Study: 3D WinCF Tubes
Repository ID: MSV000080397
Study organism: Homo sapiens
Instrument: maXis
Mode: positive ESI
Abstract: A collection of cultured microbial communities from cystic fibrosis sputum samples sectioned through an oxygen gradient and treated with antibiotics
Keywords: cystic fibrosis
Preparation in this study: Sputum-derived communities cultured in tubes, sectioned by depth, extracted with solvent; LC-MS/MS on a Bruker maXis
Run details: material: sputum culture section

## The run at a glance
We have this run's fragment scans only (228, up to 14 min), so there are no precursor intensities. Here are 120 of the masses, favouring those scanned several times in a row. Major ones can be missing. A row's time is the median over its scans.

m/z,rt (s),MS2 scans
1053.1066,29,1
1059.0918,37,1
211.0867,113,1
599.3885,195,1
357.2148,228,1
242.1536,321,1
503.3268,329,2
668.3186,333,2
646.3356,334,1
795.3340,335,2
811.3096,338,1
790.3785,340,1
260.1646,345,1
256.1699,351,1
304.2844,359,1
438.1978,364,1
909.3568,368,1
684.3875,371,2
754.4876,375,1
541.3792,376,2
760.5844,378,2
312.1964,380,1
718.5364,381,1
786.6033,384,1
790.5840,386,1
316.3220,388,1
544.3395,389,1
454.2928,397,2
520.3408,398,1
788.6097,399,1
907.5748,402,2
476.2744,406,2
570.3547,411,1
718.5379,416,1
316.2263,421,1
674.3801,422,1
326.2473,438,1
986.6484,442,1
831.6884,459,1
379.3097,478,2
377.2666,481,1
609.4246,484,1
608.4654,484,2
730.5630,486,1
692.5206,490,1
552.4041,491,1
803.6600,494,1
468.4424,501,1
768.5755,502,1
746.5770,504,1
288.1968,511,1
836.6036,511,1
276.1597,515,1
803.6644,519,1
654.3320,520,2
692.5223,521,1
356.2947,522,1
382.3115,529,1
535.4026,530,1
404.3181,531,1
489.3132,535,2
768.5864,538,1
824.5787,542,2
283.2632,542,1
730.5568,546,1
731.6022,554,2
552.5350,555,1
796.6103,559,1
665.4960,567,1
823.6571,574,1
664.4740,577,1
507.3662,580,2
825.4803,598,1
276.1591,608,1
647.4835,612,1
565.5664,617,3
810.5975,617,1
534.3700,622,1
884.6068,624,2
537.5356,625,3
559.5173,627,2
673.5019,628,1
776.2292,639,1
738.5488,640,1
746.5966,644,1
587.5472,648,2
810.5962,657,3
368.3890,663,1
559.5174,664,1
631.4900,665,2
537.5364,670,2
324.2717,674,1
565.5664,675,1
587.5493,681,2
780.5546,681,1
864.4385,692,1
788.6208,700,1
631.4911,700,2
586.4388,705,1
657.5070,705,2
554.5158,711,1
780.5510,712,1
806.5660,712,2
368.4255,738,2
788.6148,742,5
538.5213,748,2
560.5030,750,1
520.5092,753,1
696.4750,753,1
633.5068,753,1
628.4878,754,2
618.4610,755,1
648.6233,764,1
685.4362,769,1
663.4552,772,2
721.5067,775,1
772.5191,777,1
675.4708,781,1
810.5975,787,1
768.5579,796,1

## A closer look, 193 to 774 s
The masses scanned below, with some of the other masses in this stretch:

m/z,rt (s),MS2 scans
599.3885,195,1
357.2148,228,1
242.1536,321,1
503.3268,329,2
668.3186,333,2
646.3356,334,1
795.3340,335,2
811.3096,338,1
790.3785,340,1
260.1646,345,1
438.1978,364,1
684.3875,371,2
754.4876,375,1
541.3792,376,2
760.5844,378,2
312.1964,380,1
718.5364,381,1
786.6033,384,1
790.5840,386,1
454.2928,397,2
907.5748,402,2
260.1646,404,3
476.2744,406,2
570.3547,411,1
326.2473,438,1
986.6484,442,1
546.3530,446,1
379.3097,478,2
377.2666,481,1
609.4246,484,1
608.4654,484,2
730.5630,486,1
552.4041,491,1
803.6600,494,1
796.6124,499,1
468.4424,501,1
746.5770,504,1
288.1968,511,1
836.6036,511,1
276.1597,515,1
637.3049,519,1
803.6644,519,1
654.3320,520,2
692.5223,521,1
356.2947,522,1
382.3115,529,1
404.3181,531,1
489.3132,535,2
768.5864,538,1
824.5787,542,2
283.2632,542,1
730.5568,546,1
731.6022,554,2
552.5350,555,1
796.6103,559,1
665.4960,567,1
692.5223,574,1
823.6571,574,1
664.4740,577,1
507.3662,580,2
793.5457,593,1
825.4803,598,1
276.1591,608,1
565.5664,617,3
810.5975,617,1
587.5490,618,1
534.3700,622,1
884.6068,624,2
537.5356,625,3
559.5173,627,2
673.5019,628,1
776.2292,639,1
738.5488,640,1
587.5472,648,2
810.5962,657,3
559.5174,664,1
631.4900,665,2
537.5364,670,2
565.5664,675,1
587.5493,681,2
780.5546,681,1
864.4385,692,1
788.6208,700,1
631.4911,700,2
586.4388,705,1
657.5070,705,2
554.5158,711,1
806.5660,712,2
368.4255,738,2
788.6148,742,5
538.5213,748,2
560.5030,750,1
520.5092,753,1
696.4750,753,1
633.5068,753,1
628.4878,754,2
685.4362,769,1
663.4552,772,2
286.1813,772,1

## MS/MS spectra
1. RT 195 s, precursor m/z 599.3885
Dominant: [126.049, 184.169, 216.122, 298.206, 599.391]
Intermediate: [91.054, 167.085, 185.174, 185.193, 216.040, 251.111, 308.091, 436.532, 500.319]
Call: Small ions: 91.054 C7H7+. Possible markers: 91.054 (benzyl or tropylium).

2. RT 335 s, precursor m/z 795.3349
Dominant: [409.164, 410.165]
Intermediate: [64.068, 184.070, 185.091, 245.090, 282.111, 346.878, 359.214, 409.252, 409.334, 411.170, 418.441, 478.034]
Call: Tentative composition C44H52NaO12+. Another ion of the same compound would help confirm this.

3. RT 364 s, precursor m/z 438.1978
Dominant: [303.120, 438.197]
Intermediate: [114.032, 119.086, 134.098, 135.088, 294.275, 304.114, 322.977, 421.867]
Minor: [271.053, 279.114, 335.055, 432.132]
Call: Small ions: 119.086 C9H11+.

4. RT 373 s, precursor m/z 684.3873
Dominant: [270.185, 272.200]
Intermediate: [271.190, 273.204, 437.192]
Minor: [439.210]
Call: Ranked ion formulas (unconfirmed): C42H54NO7+ 0.17.

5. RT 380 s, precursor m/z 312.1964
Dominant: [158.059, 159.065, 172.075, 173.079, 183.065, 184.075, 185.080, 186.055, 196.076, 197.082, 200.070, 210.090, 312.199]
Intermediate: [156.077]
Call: Ranked ion formulas (unconfirmed): C20H26NO2+ 0.67. The first would be C20H25NO2 as [M+H]+. Under C20H26NO2+: peaks explained: 210.090 C14H12NO+, 200.070 C12H10NO2+, 196.076 C13H10NO+, 186.055 C11H8NO2+, 172.075 C11H10NO+, 158.059 C10H8NO+.

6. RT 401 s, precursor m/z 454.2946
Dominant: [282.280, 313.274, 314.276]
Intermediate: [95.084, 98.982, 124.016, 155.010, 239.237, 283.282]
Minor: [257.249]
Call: Level 3: LPE 16:0 | C21H44NO7P | [M+H]+. The spectrum gives chain length, not branching or attachment site.
Fragment ions:
- 313.274 = C19H37O3+
- 282.280 = C18H36NO+
- 257.249 = C16H33O2+
- 239.237 = C16H31O+
- 155.010 = C3H8O5P+
- 124.016 = C2H7NO3P+

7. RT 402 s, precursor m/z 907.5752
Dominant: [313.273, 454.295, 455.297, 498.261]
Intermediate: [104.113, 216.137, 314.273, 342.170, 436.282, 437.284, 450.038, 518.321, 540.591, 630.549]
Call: Elutes with scan 6, and the two masses fit one molecule, C21H44NO7P, as [M+H]+ there and [2M+H]+ here. The ion is then C42H89N2O14P2+.
Fragment ions:
- 342.170 = C20H24NO4+
- 313.273 = C19H37O3+
- 216.137 = C14H18NO+

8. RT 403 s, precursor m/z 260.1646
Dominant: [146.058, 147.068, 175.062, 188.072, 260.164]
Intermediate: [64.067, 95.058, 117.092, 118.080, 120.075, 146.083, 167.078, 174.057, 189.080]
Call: Tentatively 2-heptyl-3-hydroxy-4(1H)-Quinolone, CCCCCCCc1nc2ccccc2c(O)c1O or a related isomer (C16H21NO2, [M+H]+).

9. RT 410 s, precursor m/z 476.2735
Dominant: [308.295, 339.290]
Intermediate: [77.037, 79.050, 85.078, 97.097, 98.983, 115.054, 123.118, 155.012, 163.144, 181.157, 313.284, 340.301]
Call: Tentative composition C21H44NNaO7P+. A better scan would help confirm this.

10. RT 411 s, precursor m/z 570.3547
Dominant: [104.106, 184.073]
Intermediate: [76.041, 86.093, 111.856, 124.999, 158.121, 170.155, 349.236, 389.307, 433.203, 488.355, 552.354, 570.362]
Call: Lipid: LPC 22:5 (C30H52NO7P, [M+H]+). The chain is known only by its carbons and double bonds.
Fragment ions:
- 349.236 = C21H33O4+
- 170.155 = C10H20NO+
- 124.999 = C2H6O4P+
- 104.106 = C5H14NO+

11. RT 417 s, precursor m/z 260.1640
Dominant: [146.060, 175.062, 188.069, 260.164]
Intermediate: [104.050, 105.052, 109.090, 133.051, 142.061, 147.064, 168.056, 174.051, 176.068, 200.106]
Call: Likely 2-heptyl-3-hydroxy-4(1H)-Quinolone, CCCCCCCc1nc2ccccc2c(O)c1O or a close isomer (C16H21NO2, [M+H]+).
Ranked candidates for C16H21NO2 [M+H]+:
- 2-heptyl-3-hydroxy-4(1H)-Quinolone, CCCCCCCc1nc2ccccc2c(O)c1O 43%
- none of these 57%
Fragment ions:
- 260.164 = C16H22NO2+ (precursor)
- 200.106 = C13H14NO+
- 188.069 = C11H10NO2+
- 146.060 = C9H8NO+
- 104.050 = C7H6N+

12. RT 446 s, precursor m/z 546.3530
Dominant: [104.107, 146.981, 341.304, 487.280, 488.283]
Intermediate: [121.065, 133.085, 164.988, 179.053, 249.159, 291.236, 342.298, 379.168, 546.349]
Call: Lipid LPC 18:0 (C26H54NO7P, [M+Na]+); chains and positions are not fixed.
Fragment ions:
- 546.349 = C26H54NNaO7P+ (precursor)
- 487.280 = C23H45NaO7P+
- 342.298 = C20H40NO3+
- 341.304 = C21H41O3+
- 146.981 = C2H5NaO4P+
- 121.065 = C8H9O+
- 104.107 = C5H14NO+

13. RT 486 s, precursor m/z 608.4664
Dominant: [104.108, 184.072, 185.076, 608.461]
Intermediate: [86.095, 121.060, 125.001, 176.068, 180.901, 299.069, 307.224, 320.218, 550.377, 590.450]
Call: Likely formula C32H66NO7P ([M+H]+, ion C32H67NO7P+).
Fragment ions:
- 608.461 = C32H67NO7P+ (precursor)
- 590.450 = C32H65NO6P+
- 307.224 = C19H31O3+
- 125.001 = C2H6O4P+

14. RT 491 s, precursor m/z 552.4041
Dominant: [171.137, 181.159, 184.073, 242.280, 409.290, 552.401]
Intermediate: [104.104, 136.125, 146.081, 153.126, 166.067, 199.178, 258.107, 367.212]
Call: Tentative composition C28H59NO7P+.

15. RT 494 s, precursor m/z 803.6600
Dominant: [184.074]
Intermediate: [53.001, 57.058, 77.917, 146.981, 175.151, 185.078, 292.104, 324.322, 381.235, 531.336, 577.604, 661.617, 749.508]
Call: Tentative composition C45H92N2O7P+.
Fragment ions:
- 577.604 = C38H77N2O+
- 53.001 = C3HO+

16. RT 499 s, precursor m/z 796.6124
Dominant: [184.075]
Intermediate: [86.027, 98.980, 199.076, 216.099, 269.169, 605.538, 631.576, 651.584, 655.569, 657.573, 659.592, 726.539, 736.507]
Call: Tentative composition C44H88NNaO7P+. Another ion of the same compound would help confirm this.
Fragment ions:
- 726.539 = C39H78NNaO7P+
- 199.076 = C13H11O2+

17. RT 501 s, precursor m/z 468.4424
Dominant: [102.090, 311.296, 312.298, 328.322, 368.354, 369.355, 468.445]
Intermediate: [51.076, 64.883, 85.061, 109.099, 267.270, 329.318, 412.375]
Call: Tentative composition C29H58NO3+.
Fragment ions:
- 468.445 = C29H58NO3+ (precursor)
- 412.375 = C25H50NO3+
- 368.354 = C23H46NO2+
- 328.322 = C20H42NO2+
- 311.296 = C20H39O2+
- 267.270 = C18H35O+
- 102.090 = C5H12NO+

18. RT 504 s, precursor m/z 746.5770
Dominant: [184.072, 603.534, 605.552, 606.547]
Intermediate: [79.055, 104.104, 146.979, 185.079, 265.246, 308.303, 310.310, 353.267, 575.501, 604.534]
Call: Losses from the precursor: C2H8NO4P to 605.552. Small ions: 79.055 C6H7+.

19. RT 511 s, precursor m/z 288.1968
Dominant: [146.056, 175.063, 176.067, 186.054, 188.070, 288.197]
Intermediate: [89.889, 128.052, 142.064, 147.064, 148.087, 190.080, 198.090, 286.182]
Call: Tentative composition C18H26NO2+.

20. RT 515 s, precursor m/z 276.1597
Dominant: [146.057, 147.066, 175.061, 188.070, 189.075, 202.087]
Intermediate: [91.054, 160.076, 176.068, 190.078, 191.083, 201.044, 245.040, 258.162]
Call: Likely formula C16H21NO3 ([M+H]+, ion C16H22NO3+). Likely class: Quinolines and derivatives.
Ranked candidates for C16H21NO3 [M+H]+:
- 3-hydroxy-2-(7-hydroxyheptyl)-1H-quinolin-4-one, OCCCCCCCc1nc2ccccc2c(O)c1O (in silico) 11%
- none of these 89%
Fragment ions:
- 202.087 = C12H12NO2+
- 188.070 = C11H10NO2+
- 160.076 = C10H10NO+
- 91.054 = C7H7+

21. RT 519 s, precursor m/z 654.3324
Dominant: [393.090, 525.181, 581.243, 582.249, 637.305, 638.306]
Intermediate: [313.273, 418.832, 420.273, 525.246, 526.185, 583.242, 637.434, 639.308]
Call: Tentative composition C33H54NO8P2+. This spectrum alone may not be enough to confirm it.
Fragment ions:
- 637.305 = C33H51O8P2+
- 581.243 = C29H43O8P2+
- 525.181 = C25H35O8P2+
- 420.273 = C24H38NO5+
- 313.273 = C19H37O3+

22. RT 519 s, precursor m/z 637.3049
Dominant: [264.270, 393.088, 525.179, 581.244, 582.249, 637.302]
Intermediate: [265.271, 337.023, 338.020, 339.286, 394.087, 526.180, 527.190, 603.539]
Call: Losses from the precursor: C4H8 to 581.244.

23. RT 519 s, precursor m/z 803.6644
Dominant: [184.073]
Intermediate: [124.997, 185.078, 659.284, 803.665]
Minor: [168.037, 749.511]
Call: Tentative composition C45H92N2O7P+.
Fragment ions:
- 803.665 = C45H92N2O7P+ (precursor)
- 124.997 = C4HN2O3+

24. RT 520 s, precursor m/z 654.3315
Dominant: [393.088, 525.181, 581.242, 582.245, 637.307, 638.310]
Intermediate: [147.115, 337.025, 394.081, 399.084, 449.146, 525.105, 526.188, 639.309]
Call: Tentative composition C33H54NO8P2+. This spectrum alone may not be enough to confirm it.
Fragment ions:
- 637.307 = C33H51O8P2+
- 581.242 = C29H43O8P2+
- 525.181 = C25H35O8P2+
- 449.146 = C19H31O8P2+
- 394.081 = C14H22NO8P2+

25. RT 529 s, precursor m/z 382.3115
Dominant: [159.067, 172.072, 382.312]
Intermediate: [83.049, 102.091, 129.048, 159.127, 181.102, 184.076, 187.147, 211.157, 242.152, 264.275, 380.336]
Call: Ion formula C26H40NO+; adduct and structure open. A better scan would help confirm this.

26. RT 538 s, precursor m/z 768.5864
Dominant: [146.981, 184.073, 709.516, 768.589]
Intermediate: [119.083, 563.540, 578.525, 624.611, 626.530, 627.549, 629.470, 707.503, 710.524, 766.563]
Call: Tentatively the lipid PC O-36:4 (C44H82NO7P, [M+H]+).
Fragment ions:
- 768.589 = C44H83NO7P+ (precursor)
- 709.516 = C41H74O7P+
- 624.611 = C43H78NO+
- 578.525 = C33H73NO4P+
- 563.540 = C37H71O3+

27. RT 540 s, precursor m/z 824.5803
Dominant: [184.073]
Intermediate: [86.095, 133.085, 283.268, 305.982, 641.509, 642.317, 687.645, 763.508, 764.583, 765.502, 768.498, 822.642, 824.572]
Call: Likely formula C46H82NO9P ([M+H]+, ion C46H83NO9P+).
Fragment ions:
- 824.572 = C46H83NO9P+ (precursor)
- 765.502 = C43H74O9P+
- 86.095 = C5H12N+

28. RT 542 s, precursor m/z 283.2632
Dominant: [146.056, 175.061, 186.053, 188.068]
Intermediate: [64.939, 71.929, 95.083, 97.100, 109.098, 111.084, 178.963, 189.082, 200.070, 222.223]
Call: Tentative composition C18H35O2+. Much of the strong signal is not assigned to this ion.

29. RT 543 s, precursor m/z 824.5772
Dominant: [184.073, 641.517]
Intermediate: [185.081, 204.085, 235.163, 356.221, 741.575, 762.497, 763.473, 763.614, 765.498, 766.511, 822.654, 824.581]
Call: Likely the lipid PC 38:5;O (C46H82NO9P, [M+H]+).
Fragment ions:
- 824.581 = C46H83NO9P+ (precursor)
- 765.498 = C43H74O9P+
- 741.575 = C43H82O7P+
- 204.085 = C8H14NO5+
- 185.081 = C9H13O4+

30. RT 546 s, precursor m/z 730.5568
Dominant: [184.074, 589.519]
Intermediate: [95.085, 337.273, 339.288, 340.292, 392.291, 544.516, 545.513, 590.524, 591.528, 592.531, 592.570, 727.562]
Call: Small ions: 95.085 C7H11+.

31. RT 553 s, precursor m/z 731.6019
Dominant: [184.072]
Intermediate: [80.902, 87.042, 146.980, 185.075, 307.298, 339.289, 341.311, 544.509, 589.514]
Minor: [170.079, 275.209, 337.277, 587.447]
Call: Tentative composition C41H84N2O6P+.
Fragment ions:
- 587.447 = C33H64O6P+
- 307.298 = C21H39O+
- 275.209 = C17H27N2O+
- 170.079 = C8H12NO3+

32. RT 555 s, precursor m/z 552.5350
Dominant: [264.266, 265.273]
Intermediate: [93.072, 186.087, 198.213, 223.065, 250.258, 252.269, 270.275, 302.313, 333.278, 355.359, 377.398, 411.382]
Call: Likely formula C35H69NO3 ([M+H]+, ion C35H70NO3+).
Fragment ions:
- 411.382 = C26H51O3+
- 355.359 = C23H47O2+
- 264.266 = C18H34N+
- 252.269 = C17H34N+

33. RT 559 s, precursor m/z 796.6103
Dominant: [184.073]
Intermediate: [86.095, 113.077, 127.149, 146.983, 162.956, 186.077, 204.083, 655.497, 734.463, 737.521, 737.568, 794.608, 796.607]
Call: Small ions: 127.149 C9H19+, 86.095 C5H12N+.

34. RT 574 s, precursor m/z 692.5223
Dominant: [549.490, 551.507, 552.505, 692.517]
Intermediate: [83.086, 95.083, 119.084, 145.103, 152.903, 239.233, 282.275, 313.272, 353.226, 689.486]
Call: Ion formula C37H75NO8P+; adduct and structure open.

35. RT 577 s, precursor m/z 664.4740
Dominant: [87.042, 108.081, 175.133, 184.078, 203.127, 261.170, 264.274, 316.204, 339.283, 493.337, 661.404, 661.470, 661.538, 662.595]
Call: Small ions: 108.081 C7H10N+.

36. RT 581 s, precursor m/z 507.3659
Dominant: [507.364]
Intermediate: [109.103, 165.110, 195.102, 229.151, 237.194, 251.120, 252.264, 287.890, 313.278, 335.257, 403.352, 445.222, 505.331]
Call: Tentative composition C28H52NaO6+. This spectrum alone may not be enough to confirm it. Much of the strong signal is not assigned to this ion.

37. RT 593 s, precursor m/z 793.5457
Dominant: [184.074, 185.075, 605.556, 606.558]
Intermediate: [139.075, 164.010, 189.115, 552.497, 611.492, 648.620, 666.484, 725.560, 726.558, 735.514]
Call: Tentative composition C44H78N2O8P+. A better scan would help confirm this.
Fragment ions:
- 666.484 = C38H69NO6P+
- 606.558 = C42H72NO+
- 552.497 = C34H66NO4+
- 164.010 = C4H7NO4P+
- 139.075 = C8H11O2+

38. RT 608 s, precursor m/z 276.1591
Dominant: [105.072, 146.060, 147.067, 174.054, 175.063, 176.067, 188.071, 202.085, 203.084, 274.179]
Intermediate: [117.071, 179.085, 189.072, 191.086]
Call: Likely formula C16H21NO3 ([M+H]+, ion C16H22NO3+).
Ranked candidates for C16H21NO3 [M+H]+:
- 3-hydroxy-2-(7-hydroxyheptyl)-1H-quinolin-4-one, OCCCCCCCc1nc2ccccc2c(O)c1O (in silico) 8%
- CCCC(O)CCCc1nc2ccccc2c(O)c1O (in silico) 6%
- none of these 86%
Fragment ions:
- 202.085 = C12H12NO2+
- 191.086 = C15H11+
- 188.071 = C11H10NO2+
- 179.085 = C14H11+
- 174.054 = C10H8NO2+
- 146.060 = C9H8NO+
- 117.071 = C9H9+

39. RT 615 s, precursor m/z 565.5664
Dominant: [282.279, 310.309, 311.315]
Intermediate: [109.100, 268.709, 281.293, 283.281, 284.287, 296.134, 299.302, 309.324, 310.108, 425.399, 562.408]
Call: Tentative composition C36H73N2O2+.
Ranked candidates for C36H72N2O2 [M+H]+:
- N-[2-(hexadecanoylamino)ethyl]octadecanamide, CCCCCCCCCCCCCCCCCC(=O)NCCNC(=O)CCCCCCCCCCCCCCC 20%
- N-[4-(hexadecanoylamino)butyl]hexadecanamide, CCCCCCCCCCCCCCCC(=O)NCCCCNC(=O)CCCCCCCCCCCCCCC 7%
- none of these 73%
Fragment ions:
- 310.309 = C20H40NO+
- 309.324 = C20H41N2+
- 282.279 = C18H36NO+
- 281.293 = C18H37N2+
- 109.100 = C8H13+

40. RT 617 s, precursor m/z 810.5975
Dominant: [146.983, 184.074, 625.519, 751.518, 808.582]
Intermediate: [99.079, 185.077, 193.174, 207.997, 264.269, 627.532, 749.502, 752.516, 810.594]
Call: Likely formula C46H84NO8P ([M+H]+, ion C46H85NO8P+).
Fragment ions:
- 810.594 = C46H85NO8P+ (precursor)
- 752.516 = C42H75NO8P+
- 751.518 = C43H76O8P+
- 627.532 = C41H71O4+
- 264.269 = C18H34N+
- 146.983 = C4H4O4P+

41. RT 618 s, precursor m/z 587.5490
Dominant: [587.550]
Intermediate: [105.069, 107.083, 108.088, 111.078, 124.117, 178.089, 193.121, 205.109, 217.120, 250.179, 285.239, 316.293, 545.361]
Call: Tentative composition C36H72N2NaO2+. Another ion of the same compound would help confirm this.

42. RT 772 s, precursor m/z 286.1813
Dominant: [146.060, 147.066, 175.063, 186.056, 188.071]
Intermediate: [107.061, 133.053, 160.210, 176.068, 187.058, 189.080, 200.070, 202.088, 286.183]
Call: Likely formula C18H23NO2 ([M+H]+, ion C18H24NO2+).
Fragment ions:
- 286.183 = C18H24NO2+ (precursor)
- 200.070 = C12H10NO2+
- 188.071 = C11H10NO2+
- 146.060 = C9H8NO+

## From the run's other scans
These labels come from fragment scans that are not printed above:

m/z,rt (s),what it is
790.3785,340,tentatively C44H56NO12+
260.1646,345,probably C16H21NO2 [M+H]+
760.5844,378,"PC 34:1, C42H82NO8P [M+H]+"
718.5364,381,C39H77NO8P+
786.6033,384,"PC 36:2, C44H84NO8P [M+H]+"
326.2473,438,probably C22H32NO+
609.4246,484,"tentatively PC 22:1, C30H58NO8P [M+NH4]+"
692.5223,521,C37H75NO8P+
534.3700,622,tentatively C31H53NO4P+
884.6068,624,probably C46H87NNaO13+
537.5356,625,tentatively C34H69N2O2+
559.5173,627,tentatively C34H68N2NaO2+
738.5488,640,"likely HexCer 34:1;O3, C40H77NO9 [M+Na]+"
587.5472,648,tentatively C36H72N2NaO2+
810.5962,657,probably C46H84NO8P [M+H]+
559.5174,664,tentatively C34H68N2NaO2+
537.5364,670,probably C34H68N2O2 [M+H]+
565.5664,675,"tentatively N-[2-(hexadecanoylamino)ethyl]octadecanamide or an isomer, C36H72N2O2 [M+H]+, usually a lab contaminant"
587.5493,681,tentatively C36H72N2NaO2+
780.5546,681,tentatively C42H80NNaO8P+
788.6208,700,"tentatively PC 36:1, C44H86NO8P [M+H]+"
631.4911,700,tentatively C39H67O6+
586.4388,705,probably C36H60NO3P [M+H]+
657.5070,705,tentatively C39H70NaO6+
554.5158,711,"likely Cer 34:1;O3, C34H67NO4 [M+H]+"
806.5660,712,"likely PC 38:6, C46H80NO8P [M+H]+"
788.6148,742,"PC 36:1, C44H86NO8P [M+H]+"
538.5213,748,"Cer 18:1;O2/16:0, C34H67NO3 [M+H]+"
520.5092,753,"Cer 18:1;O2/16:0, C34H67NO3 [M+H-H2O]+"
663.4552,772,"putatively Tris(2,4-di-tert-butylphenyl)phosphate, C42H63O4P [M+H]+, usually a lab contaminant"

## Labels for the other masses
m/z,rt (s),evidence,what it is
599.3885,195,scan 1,unassigned
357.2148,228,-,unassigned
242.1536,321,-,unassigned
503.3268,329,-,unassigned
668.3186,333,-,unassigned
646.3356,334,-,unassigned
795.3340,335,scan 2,tentatively C44H52NaO12+
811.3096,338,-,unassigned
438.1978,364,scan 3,unassigned
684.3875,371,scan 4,unassigned
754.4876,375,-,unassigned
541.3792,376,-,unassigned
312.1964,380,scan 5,unassigned
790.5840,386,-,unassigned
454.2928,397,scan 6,"LPE 16:0, C21H44NO7P [M+H]+"
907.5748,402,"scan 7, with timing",probably [2M+H]+ of the molecule that gives 454.2928 (LPE 16:0)
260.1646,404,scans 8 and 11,"likely 2-heptyl-3-hydroxy-4(1H)-Quinolone or an isomer, C16H21NO2 [M+H]+"
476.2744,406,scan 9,tentatively C21H44NNaO7P+
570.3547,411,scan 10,"LPC 22:5, C30H52NO7P [M+H]+"
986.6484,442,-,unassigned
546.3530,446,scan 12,"LPC 18:0, C26H54NO7P [M+Na]+"
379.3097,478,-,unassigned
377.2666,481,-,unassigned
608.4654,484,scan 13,probably C32H66NO7P [M+H]+
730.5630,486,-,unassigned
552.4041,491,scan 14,tentatively C28H59NO7P+
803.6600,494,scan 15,tentatively C45H92N2O7P+
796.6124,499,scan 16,tentatively C44H88NNaO7P+
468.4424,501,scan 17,tentatively C29H58NO3+
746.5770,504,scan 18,unassigned
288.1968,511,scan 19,tentatively C18H26NO2+
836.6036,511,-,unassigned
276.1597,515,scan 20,probably C16H21NO3 [M+H]+
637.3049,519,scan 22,unassigned
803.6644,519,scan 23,tentatively C45H92N2O7P+
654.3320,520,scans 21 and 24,tentatively C33H54NO8P2+
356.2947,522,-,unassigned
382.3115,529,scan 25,probably C26H40NO+
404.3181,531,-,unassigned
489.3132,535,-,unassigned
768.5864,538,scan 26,"tentatively PC O-36:4, C44H82NO7P [M+H]+"
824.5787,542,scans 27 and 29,"likely PC 38:5;O, C46H82NO9P [M+H]+"
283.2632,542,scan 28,tentatively C18H35O2+ (the spectrum may be mixed)
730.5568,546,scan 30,unassigned
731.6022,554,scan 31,tentatively C41H84N2O6P+
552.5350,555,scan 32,probably C35H69NO3 [M+H]+
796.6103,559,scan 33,unassigned
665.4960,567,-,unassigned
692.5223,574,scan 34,probably C37H75NO8P+
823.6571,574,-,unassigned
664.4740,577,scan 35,unassigned
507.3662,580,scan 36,tentatively C28H52NaO6+ (the spectrum may be mixed)
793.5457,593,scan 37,tentatively C44H78N2O8P+
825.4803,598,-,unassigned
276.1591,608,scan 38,probably C16H21NO3 [M+H]+
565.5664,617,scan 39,tentatively C36H73N2O2+
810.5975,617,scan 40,probably C46H84NO8P [M+H]+
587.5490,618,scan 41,tentatively C36H72N2NaO2+
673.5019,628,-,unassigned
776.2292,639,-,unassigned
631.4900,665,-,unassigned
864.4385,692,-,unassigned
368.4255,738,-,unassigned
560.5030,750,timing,probably [M+Na]+ of the molecule that gives 538.5213 (Cer 18:1;O2/16:0)
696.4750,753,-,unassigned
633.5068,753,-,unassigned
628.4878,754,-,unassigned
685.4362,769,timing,"probably [M+Na]+ of the molecule that gives 663.4552 (putatively Tris(2,4-di-tert-butylphenyl)phosphate), usually a lab contaminant"
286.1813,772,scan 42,probably C18H23NO2 [M+H]+

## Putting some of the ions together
- At 397 s, 2 masses probably come from one molecule, LPE 16:0 (C21H44NO7P): 454.2928 [M+H]+ and 907.5748 [2M+H]+.
- At 748 s, 2 masses probably come from one molecule, Cer 18:1;O2/16:0 (C34H67NO3): 538.5213 [M+H]+ and 560.5030 [M+Na]+.
- At 772 s, 2 masses probably come from one molecule, putatively Tris(2,4-di-tert-butylphenyl)phosphate (C42H63O4P), usually a lab contaminant: 663.4552 [M+H]+ and 685.4362 [M+Na]+.